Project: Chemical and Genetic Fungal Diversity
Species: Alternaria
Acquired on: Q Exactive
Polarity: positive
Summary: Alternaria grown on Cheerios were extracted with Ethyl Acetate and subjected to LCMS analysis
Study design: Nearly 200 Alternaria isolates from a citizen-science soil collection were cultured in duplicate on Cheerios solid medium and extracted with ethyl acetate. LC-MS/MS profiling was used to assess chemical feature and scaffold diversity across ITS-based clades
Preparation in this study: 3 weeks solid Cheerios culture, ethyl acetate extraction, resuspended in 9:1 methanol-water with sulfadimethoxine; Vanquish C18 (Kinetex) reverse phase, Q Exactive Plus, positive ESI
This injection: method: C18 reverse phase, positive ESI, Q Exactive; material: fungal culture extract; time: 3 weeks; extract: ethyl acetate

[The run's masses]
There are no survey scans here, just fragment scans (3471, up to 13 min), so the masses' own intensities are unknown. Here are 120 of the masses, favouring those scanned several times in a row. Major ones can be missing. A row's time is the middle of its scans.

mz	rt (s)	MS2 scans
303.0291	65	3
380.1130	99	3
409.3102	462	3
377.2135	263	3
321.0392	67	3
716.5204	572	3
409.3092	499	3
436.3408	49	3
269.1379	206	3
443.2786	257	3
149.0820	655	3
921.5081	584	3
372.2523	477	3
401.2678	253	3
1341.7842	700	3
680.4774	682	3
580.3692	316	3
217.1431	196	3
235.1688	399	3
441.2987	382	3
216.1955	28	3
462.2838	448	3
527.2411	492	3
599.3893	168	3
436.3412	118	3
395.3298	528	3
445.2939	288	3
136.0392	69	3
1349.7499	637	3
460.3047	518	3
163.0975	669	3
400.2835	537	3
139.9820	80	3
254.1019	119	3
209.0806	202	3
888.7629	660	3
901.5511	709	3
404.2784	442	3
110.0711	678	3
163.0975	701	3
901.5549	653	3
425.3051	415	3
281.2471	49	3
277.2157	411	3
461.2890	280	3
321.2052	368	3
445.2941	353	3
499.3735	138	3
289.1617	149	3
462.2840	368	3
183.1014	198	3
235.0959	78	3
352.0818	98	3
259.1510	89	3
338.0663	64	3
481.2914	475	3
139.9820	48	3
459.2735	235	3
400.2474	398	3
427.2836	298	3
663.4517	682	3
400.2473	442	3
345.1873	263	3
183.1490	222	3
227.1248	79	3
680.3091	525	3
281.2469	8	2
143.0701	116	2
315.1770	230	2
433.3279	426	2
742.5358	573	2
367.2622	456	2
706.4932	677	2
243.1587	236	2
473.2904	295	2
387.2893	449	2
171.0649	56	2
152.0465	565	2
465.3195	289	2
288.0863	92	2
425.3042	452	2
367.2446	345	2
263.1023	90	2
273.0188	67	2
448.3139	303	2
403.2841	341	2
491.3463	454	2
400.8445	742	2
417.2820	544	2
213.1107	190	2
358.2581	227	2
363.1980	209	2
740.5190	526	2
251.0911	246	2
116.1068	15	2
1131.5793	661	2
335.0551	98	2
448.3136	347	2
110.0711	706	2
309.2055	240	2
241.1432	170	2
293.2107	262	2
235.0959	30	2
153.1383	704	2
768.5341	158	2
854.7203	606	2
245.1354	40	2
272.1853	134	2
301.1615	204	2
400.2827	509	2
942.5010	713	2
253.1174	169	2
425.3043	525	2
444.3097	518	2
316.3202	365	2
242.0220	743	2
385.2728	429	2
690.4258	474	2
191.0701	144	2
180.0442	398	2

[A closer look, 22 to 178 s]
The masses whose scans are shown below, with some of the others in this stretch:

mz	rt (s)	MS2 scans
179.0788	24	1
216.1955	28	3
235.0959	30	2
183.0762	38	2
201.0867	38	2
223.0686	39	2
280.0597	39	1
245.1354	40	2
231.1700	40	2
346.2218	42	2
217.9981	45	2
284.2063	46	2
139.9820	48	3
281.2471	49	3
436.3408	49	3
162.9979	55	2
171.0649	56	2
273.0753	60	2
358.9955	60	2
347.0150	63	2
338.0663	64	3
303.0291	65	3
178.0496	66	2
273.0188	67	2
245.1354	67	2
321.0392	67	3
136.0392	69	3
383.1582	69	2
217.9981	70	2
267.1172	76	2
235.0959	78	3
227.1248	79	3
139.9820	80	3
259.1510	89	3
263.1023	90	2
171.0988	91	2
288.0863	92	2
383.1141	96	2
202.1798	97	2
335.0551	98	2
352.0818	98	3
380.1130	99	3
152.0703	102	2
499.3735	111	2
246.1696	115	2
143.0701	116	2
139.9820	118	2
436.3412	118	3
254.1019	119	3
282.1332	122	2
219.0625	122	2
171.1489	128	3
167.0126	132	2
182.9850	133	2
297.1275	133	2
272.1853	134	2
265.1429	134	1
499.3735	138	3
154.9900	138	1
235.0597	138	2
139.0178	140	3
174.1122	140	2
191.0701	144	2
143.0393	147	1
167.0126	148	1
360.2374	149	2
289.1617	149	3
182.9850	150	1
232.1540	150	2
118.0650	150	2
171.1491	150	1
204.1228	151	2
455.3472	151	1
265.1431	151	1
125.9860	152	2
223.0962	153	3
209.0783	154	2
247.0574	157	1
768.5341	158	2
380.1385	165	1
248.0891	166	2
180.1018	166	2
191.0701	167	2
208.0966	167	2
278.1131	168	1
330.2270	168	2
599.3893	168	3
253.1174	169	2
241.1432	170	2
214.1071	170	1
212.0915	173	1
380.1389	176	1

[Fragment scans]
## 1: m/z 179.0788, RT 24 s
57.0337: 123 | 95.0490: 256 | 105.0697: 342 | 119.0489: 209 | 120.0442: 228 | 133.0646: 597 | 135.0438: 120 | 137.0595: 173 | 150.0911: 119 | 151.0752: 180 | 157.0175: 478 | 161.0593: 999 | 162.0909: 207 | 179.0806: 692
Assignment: Fragments with one fitting formula: 95.0490 C6H7O+, 57.0337 C3H5O+.

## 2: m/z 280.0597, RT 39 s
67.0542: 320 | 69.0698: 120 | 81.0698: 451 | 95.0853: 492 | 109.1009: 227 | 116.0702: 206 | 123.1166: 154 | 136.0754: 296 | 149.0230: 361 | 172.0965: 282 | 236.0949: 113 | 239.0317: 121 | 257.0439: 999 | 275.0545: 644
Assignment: Fragments with one fitting formula: 172.0965 C8H14NO3+, 136.0754 C8H10NO+, 116.0702 C5H10NO2+, 95.0853 C7H11+, 81.0698 C6H9+, 69.0698 C5H9+, 67.0542 C5H7+.

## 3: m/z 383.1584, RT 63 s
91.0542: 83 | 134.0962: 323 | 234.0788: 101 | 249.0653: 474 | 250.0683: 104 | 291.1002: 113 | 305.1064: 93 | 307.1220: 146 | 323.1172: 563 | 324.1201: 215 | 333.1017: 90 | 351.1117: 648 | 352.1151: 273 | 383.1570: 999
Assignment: Fragments with one fitting formula: 134.0962 C9H12N+, 91.0542 C7H7+.

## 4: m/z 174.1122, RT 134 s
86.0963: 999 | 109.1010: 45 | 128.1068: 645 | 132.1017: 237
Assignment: [M+H]+ of C8H15NO3; a weak lead is N-acetyl-l-leucine, CC(=O)NC(CC(C)C)C(=O)O or something close to it. Estimated probability 0.64.
Fragment ions: 86.0963 C5H12N+; 128.1068 C7H14NO+; 132.1017 C6H14NO2+

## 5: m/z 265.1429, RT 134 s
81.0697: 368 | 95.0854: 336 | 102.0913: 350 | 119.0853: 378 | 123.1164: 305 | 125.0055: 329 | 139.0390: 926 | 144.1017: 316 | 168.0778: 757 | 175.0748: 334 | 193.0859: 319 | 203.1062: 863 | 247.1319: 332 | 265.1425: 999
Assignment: Likely formula C15H20O4 ([M+H]+, ion C15H21O4+). A better scan would help confirm this. Estimated probability 0.77.
Fragment ions: 81.0697 C6H9+; 95.0854 C7H11+; 119.0853 C9H11+; 123.1164 C9H15+; 139.0390 C7H7O3+; 168.0778 C9H12O3+•; 175.0748 C11H11O2+; 193.0859 C11H13O3+; 203.1062 C13H15O2+; 247.1319 C15H19O3+; 265.1425 C15H21O4+ precursor

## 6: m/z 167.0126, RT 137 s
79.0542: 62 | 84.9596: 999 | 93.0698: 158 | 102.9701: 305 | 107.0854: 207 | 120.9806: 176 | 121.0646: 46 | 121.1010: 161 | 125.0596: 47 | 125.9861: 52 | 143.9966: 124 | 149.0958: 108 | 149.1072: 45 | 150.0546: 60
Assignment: Probably not a sample metabolite as such: calcium adduct ion, CaC5H7N2O2+. A better scan would help confirm this. Estimated probability 0.84.

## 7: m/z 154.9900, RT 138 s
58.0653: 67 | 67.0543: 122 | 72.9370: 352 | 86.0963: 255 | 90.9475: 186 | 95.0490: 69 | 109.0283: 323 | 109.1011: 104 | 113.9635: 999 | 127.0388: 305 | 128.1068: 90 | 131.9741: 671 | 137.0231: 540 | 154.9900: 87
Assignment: Probably not a sample metabolite as such: iron adduct ion, FeC4H7N2O+. Estimated probability 0.93.

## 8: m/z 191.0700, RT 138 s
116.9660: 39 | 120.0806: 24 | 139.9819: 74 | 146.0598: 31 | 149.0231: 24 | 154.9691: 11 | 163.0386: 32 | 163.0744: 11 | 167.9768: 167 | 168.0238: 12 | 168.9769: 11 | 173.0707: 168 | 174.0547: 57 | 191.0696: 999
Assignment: Probably not a sample metabolite as such: calcium adduct ion, CaC5H15N2O3+. Estimated probability 0.59.

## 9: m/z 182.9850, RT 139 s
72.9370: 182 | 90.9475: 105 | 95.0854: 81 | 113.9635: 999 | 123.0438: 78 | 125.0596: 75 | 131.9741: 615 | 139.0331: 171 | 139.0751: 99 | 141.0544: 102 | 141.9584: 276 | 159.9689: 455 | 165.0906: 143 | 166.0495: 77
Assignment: Probably not a sample metabolite as such: iron adduct ion, FeC5H7N2O2+. A better scan would help confirm this. Estimated probability 0.92.

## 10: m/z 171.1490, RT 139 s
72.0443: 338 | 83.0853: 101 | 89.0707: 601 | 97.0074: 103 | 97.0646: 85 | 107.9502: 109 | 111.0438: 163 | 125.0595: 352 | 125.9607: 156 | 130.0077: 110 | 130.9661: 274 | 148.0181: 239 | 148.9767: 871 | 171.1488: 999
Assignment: Best ion formula, uncertain: C9H19N2O+. Much of the strong signal is not assigned to this ion.

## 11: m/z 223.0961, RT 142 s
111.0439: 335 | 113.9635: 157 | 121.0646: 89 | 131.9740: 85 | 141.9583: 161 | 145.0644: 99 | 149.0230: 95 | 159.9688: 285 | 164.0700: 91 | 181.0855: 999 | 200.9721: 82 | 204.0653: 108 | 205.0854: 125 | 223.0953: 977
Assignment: Likely formula C12H14O4 ([M+H]+, ion C12H15O4+). Estimated probability 0.87.
Fragment ions: 111.0439 C6H7O2+; 121.0646 C8H9O+; 145.0644 C10H9O+; 149.0230 C8H5O3+; 181.0855 C10H13O3+; 205.0854 C12H13O3+; 223.0953 C12H15O4+ precursor

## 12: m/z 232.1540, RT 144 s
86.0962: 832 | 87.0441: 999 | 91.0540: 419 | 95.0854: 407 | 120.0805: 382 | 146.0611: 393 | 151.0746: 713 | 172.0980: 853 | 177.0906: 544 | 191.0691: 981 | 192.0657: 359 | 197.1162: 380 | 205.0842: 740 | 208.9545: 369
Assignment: Best ion formula, uncertain: C11H22NO4+.

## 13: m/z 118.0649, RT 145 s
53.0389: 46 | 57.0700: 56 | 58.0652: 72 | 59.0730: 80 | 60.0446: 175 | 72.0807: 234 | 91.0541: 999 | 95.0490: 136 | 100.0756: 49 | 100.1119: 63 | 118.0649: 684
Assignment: Best ion formula, uncertain: C8H8N+. A better scan would help confirm this. Estimated probability 0.73.
Fragment ions: 53.0389 C4H5+; 91.0541 C7H7+; 118.0649 C8H8N+ precursor

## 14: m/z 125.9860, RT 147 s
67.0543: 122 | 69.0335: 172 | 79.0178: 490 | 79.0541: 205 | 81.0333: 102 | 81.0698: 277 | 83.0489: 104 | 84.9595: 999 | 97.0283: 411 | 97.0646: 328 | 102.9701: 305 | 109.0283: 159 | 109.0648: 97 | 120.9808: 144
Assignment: Fragments with one fitting formula: 79.0178 C5H3O+.

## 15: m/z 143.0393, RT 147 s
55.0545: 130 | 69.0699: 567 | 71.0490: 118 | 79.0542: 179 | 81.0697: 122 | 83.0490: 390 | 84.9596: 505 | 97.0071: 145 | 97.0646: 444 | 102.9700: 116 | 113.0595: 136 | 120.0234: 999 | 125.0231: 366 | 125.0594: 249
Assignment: Fragments with one fitting formula: 97.0646 C6H9O+, 83.0490 C5H7O+, 81.0697 C6H9+, 79.0542 C6H7+, 71.0490 C4H7O+, 69.0699 C5H9+, 55.0545 C4H7+.

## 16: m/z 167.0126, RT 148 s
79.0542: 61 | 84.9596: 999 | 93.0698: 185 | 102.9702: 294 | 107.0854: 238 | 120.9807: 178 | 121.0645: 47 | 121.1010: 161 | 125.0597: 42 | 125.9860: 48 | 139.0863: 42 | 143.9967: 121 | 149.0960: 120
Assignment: Probably not a sample metabolite as such: calcium adduct ion, CaC5H7N2O2+. Estimated probability 0.54.

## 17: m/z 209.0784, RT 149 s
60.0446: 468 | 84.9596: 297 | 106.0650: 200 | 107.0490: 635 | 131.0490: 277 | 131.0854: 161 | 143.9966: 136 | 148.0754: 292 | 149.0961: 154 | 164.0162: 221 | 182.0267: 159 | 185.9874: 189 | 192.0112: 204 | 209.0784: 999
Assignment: Ion formula C9H14NaO4+; adduct and structure open. Another ion of the same compound would help confirm this.

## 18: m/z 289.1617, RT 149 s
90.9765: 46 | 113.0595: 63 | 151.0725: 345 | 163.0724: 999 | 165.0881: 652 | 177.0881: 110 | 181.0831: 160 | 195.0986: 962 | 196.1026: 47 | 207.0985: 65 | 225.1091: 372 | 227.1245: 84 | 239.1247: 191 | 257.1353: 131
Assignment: Best ion formula, uncertain: C10H21N6O4+. Estimated probability 0.81. Likely class: Organooxygen compounds.
Fragment ions: 113.0595 C6H9O2+; 177.0881 C7H9N6+; 195.0986 C7H11N6O+; 207.0985 C8H11N6O+; 225.1091 C8H13N6O2+; 227.1245 C8H15N6O2+; 239.1247 C9H15N6O2+; 257.1353 C9H17N6O3+

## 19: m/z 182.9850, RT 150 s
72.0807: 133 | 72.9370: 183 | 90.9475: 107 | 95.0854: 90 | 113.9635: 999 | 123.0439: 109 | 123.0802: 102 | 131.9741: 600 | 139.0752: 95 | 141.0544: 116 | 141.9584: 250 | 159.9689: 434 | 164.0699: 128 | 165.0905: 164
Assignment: Probably not a sample metabolite as such: iron adduct ion, FeC5H7N2O2+. A better scan would help confirm this. Estimated probability 0.92.

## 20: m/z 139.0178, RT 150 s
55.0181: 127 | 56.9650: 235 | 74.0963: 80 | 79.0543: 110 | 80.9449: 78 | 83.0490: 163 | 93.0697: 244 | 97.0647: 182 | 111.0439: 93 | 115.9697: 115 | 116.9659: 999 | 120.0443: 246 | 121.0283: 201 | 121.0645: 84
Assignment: Unassigned.

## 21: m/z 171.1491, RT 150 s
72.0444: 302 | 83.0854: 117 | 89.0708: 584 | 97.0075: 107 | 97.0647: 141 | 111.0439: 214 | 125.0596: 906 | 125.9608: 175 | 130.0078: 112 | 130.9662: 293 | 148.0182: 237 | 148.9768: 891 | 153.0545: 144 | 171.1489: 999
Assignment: Best ion formula, uncertain: C9H19N2O+. Much of the strong signal is not assigned to this ion.

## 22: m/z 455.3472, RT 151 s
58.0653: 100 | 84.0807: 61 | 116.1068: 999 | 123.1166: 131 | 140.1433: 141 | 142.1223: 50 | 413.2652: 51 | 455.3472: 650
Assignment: Likely formula C25H46N2O5 ([M+H]+, ion C25H47N2O5+). Estimated probability 0.99.
Fragment ions: 58.0653 C3H8N+; 84.0807 C5H10N+; 116.1068 C6H14NO+; 123.1166 C9H15+; 140.1433 C9H18N+; 142.1223 C8H16NO+; 455.3472 C25H47N2O5+ precursor

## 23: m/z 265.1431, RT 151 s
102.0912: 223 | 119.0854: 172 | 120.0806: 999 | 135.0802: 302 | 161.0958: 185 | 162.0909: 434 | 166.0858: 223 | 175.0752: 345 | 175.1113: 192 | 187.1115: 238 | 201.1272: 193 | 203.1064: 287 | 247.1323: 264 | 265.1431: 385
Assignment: Mass differences fit H2O to 247.1323, CH2O2 + H2O to 201.1272, C6H10O4 to 119.0854. Fragments with one fitting formula: 135.0802 C9H11O+, 120.0806 C8H10N+, 119.0854 C9H11+, 102.0912 C5H12NO+.

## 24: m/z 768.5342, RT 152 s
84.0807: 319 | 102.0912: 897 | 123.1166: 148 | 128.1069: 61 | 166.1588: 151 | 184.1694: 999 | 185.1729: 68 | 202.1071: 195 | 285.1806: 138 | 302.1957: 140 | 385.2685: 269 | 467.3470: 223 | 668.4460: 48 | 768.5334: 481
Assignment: Fragments with one fitting formula: 166.1588 C11H20N+, 128.1069 C7H14NO+, 123.1166 C9H15+, 102.0912 C5H12NO+, 84.0807 C5H10N+.

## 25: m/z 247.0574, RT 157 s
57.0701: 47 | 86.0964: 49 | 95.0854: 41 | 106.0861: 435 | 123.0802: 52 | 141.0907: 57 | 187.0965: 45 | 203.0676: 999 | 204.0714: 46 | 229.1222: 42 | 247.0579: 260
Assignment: Likely formula C11H12O5 ([M+Na]+, ion C11H12NaO5+). Another ion of the same compound would help confirm this. Estimated probability 0.92.
Fragment ions: 57.0701 C4H9+; 95.0854 C7H11+; 123.0802 C8H11O+; 203.0676 C10H12NaO3+; 247.0579 C11H12NaO5+ precursor

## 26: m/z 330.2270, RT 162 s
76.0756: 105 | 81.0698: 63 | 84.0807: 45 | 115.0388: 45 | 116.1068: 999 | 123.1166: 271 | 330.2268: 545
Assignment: Likely formula C17H31NO5 ([M+H]+, ion C17H32NO5+). Estimated probability 0.97.
Fragment ions: 76.0756 C3H10NO+; 81.0698 C6H9+; 84.0807 C5H10N+; 115.0388 C5H7O3+; 116.1068 C6H14NO+; 123.1166 C9H15+; 330.2268 C17H32NO5+ precursor
Possible structures for C17H31NO5 [M+H]+ (probability): COCCN1C(C)(C)CC(OC(=O)CCCC(=O)O)CC1(C)C (in silico) 0.09; COCCN1C(C)(C)CC(OC(=O)CCC(=O)OC)CC1(C)C (in silico) 0.06; none of these 0.85

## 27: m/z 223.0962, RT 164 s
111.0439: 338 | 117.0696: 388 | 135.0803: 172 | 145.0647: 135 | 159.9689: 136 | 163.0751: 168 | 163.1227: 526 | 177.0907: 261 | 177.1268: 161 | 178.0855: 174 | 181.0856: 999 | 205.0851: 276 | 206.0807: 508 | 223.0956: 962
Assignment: Likely formula C12H14O4 ([M+H]+, ion C12H15O4+). Estimated probability 0.90.
Fragment ions: 111.0439 C6H7O2+; 117.0696 C9H9+; 135.0803 C9H11O+; 145.0647 C10H9O+; 163.0751 C10H11O2+; 177.0907 C11H13O2+; 181.0856 C10H13O3+; 205.0851 C12H13O3+; 223.0956 C12H15O4+ precursor

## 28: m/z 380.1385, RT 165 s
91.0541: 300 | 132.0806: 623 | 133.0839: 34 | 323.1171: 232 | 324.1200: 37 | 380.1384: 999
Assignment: [M+H]+, C24H17N3O2, n12c(nc3ccccc3c1=O)C(=Cc1ccccc1)N(C)C(=O)c1ccccc1-2, Benzomalvin B [level 2] No standard was run, so an isomer is possible.
Fragment ions: 91.0541 C7H7+ benzyl/tropylium; 132.0806 C9H10N+; 323.1171 C22H15N2O+; 380.1384 C24H18N3O2+ precursor

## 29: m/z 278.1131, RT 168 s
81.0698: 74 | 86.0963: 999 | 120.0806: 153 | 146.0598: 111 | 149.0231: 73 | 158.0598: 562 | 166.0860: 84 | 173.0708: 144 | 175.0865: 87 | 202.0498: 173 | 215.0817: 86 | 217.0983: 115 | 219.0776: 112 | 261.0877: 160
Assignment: C13H16N3O4+ fits the precursor's mass; [M+H]+ of C13H15N3O4. Structure not assigned.
Fragment ions: 81.0698 C6H9+; 86.0963 C5H12N+; 120.0806 C8H10N+; 146.0598 C9H8NO+; 149.0231 C8H5O3+; 158.0598 C10H8NO+; 166.0860 C9H12NO2+; 173.0708 C10H9N2O+; 175.0865 C10H11N2O+; 202.0498 C11H8NO3+; 215.0817 C12H11N2O2+

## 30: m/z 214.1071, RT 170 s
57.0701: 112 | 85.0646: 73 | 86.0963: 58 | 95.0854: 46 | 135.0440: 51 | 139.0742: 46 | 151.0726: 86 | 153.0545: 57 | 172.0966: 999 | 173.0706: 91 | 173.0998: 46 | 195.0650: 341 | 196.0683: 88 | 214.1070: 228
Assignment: Ion formula C10H16NO4+; adduct and structure open. Estimated probability 1.00.
Fragment ions: 57.0701 C4H9+; 85.0646 C5H9O+; 86.0963 C5H12N+; 95.0854 C7H11+; 135.0440 C8H7O2+; 139.0742 C8H11O2+; 153.0545 C8H9O3+; 172.0966 C8H14NO3+; 214.1070 C10H16NO4+ precursor

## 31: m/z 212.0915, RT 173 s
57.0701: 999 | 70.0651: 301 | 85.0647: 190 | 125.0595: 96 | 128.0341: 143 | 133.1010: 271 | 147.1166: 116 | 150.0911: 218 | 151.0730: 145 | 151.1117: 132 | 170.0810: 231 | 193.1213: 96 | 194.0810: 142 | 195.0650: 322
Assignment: Ion formula C10H14NO4+; adduct and structure open. Estimated probability 0.99.
Fragment ions: 57.0701 C4H9+; 70.0651 C4H8N+; 85.0647 C5H9O+; 125.0595 C7H9O2+; 128.0341 C5H6NO3+; 150.0911 C9H12NO+; 170.0810 C8H12NO3+; 194.0810 C10H12NO3+; 195.0650 C10H11O4+

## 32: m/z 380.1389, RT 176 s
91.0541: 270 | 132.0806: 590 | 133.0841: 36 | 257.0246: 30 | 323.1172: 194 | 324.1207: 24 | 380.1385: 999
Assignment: Level 2: Benzomalvin B | C24H17N3O2 | [M+H]+ | c1cccc(C=C2c3nc4ccccc4c(=O)n3-c3ccccc3C(=O)N2C)c1.
Fragment ions: 91.0541 C7H7+ benzyl/tropylium; 132.0806 C9H10N+; 323.1172 C22H15N2O+; 380.1385 C24H18N3O2+ precursor

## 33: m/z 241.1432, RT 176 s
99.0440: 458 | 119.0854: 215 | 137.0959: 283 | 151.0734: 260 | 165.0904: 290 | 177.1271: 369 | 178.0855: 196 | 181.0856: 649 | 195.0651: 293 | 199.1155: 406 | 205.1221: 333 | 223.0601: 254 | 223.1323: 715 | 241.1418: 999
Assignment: Likely formula C13H20O4 ([M+H]+, ion C13H21O4+). Estimated probability 0.93.
Fragment ions: 99.0440 C5H7O2+; 119.0854 C9H11+; 137.0959 C9H13O+; 165.0904 C10H13O2+; 177.1271 C12H17O+; 181.0856 C10H13O3+; 205.1221 C13H17O2+; 223.1323 C13H19O3+; 241.1418 C13H21O4+ precursor

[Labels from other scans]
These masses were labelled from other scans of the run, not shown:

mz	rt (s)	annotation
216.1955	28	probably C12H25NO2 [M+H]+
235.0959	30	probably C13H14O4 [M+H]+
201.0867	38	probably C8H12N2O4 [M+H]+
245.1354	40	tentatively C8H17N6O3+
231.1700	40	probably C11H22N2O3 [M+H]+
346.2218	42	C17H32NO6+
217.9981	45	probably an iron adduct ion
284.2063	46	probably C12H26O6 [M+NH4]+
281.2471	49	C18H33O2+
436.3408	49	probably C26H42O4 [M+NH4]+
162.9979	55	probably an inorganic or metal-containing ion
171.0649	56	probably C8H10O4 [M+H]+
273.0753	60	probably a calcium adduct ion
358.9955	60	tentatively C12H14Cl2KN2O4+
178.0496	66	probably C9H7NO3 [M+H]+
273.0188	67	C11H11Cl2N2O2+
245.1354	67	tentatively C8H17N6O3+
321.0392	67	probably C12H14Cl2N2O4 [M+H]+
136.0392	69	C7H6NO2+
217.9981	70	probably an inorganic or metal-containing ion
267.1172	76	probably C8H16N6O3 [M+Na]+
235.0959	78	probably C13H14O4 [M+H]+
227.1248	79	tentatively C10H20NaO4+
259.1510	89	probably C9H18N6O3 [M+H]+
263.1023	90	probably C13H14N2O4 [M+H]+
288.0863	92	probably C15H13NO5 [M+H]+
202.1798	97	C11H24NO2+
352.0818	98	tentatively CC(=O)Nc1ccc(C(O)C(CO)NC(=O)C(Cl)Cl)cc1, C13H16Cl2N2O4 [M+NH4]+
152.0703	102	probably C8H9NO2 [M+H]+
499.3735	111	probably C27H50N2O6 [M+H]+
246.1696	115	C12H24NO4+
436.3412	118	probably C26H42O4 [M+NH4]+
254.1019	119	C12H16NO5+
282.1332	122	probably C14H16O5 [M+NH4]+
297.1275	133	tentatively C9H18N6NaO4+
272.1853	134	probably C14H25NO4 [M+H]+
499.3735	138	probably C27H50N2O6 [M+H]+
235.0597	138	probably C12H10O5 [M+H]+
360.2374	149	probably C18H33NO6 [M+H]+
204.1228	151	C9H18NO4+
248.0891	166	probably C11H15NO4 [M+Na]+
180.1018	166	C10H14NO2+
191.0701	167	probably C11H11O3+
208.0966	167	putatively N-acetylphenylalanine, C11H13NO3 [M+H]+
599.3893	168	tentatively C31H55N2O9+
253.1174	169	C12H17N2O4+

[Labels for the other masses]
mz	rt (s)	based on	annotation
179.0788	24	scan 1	unknown
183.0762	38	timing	probably [M+H-H2O]+ of the molecule that gives 201.0867 (C8H12N2O4)
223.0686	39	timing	probably [M+Na]+ of the molecule that gives 201.0867 (C8H12N2O4)
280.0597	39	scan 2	unknown
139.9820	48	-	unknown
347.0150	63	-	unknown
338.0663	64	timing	probably [M+NH4]+ of the molecule that gives 321.0392 (C12H14Cl2N2O4)
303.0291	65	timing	probably [M+H-H2O]+ of the molecule that gives 321.0392 (C12H14Cl2N2O4)
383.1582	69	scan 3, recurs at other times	unknown (perhaps background, or a peak's tail)
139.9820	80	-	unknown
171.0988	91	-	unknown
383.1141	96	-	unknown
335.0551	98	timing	probably [M+H]+ of the molecule that gives 352.0818 (tentatively CC(=O)Nc1ccc(C(O)C(CO)NC(=O)C(Cl)Cl)cc1)
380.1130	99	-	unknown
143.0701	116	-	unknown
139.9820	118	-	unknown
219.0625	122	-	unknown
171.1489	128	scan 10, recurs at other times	tentatively C9H19N2O+ (the spectrum may be mixed) (perhaps background, or a peak's tail)
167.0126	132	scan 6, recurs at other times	probably a calcium adduct ion (perhaps background, or a peak's tail)
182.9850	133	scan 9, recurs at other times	probably an iron adduct ion (perhaps background, or a peak's tail)
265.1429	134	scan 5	probably C15H20O4 [M+H]+
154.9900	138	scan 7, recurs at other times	probably an iron adduct ion (perhaps background, or a peak's tail)
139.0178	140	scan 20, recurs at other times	unknown (perhaps background, or a peak's tail)
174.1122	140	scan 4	tentatively N-acetyl-l-leucine or an isomer, C8H15NO3 [M+H]+
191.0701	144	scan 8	probably a calcium adduct ion
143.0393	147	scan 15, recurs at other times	unknown (perhaps background, or a peak's tail)
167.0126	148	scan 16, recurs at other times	probably a calcium adduct ion (perhaps background, or a peak's tail)
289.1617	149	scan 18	tentatively C10H21N6O4+
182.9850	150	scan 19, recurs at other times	probably an iron adduct ion (perhaps background, or a peak's tail)
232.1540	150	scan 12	tentatively C11H22NO4+
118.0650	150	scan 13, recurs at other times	tentatively C8H8N+ (perhaps background, or a peak's tail)
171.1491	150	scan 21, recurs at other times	tentatively C9H19N2O+ (the spectrum may be mixed) (perhaps background, or a peak's tail)
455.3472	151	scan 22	probably C25H46N2O5 [M+H]+
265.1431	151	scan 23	unknown
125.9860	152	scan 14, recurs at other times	unknown (perhaps background, or a peak's tail)
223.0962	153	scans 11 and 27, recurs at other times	probably C12H14O4 [M+H]+ (perhaps background, or a peak's tail)
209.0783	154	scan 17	probably C9H14NaO4+
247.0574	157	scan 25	probably C11H12O5 [M+Na]+
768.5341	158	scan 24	unknown
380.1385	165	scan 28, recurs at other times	putatively Benzomalvin B, C24H17N3O2 [M+H]+ (perhaps background, or a peak's tail)
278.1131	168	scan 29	probably C13H15N3O4 [M+H]+
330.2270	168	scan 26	probably C17H31NO5 [M+H]+
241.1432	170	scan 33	probably C13H20O4 [M+H]+
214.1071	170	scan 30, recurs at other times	C10H16NO4+ (perhaps background, or a peak's tail)
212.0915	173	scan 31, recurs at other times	C10H14NO4+ (perhaps background, or a peak's tail)
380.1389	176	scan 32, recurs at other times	putatively Benzomalvin B, C24H17N3O2 [M+H]+ (perhaps background, or a peak's tail)

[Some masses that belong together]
- At 38 s, 3 masses probably come from one molecule, C8H12N2O4: 201.0867 [M+H]+, 223.0686 [M+Na]+ and 183.0762 [M+H-H2O]+.
- At 67 s, 3 masses probably come from one molecule, C12H14Cl2N2O4: 321.0392 [M+H]+, 338.0663 [M+NH4]+ and 303.0291 [M+H-H2O]+.
- At 98 s, 2 masses probably come from one molecule, tentatively CC(=O)Nc1ccc(C(O)C(CO)NC(=O)C(Cl)Cl)cc1 (C13H16Cl2N2O4): 352.0818 [M+NH4]+ and 335.0551 [M+H]+.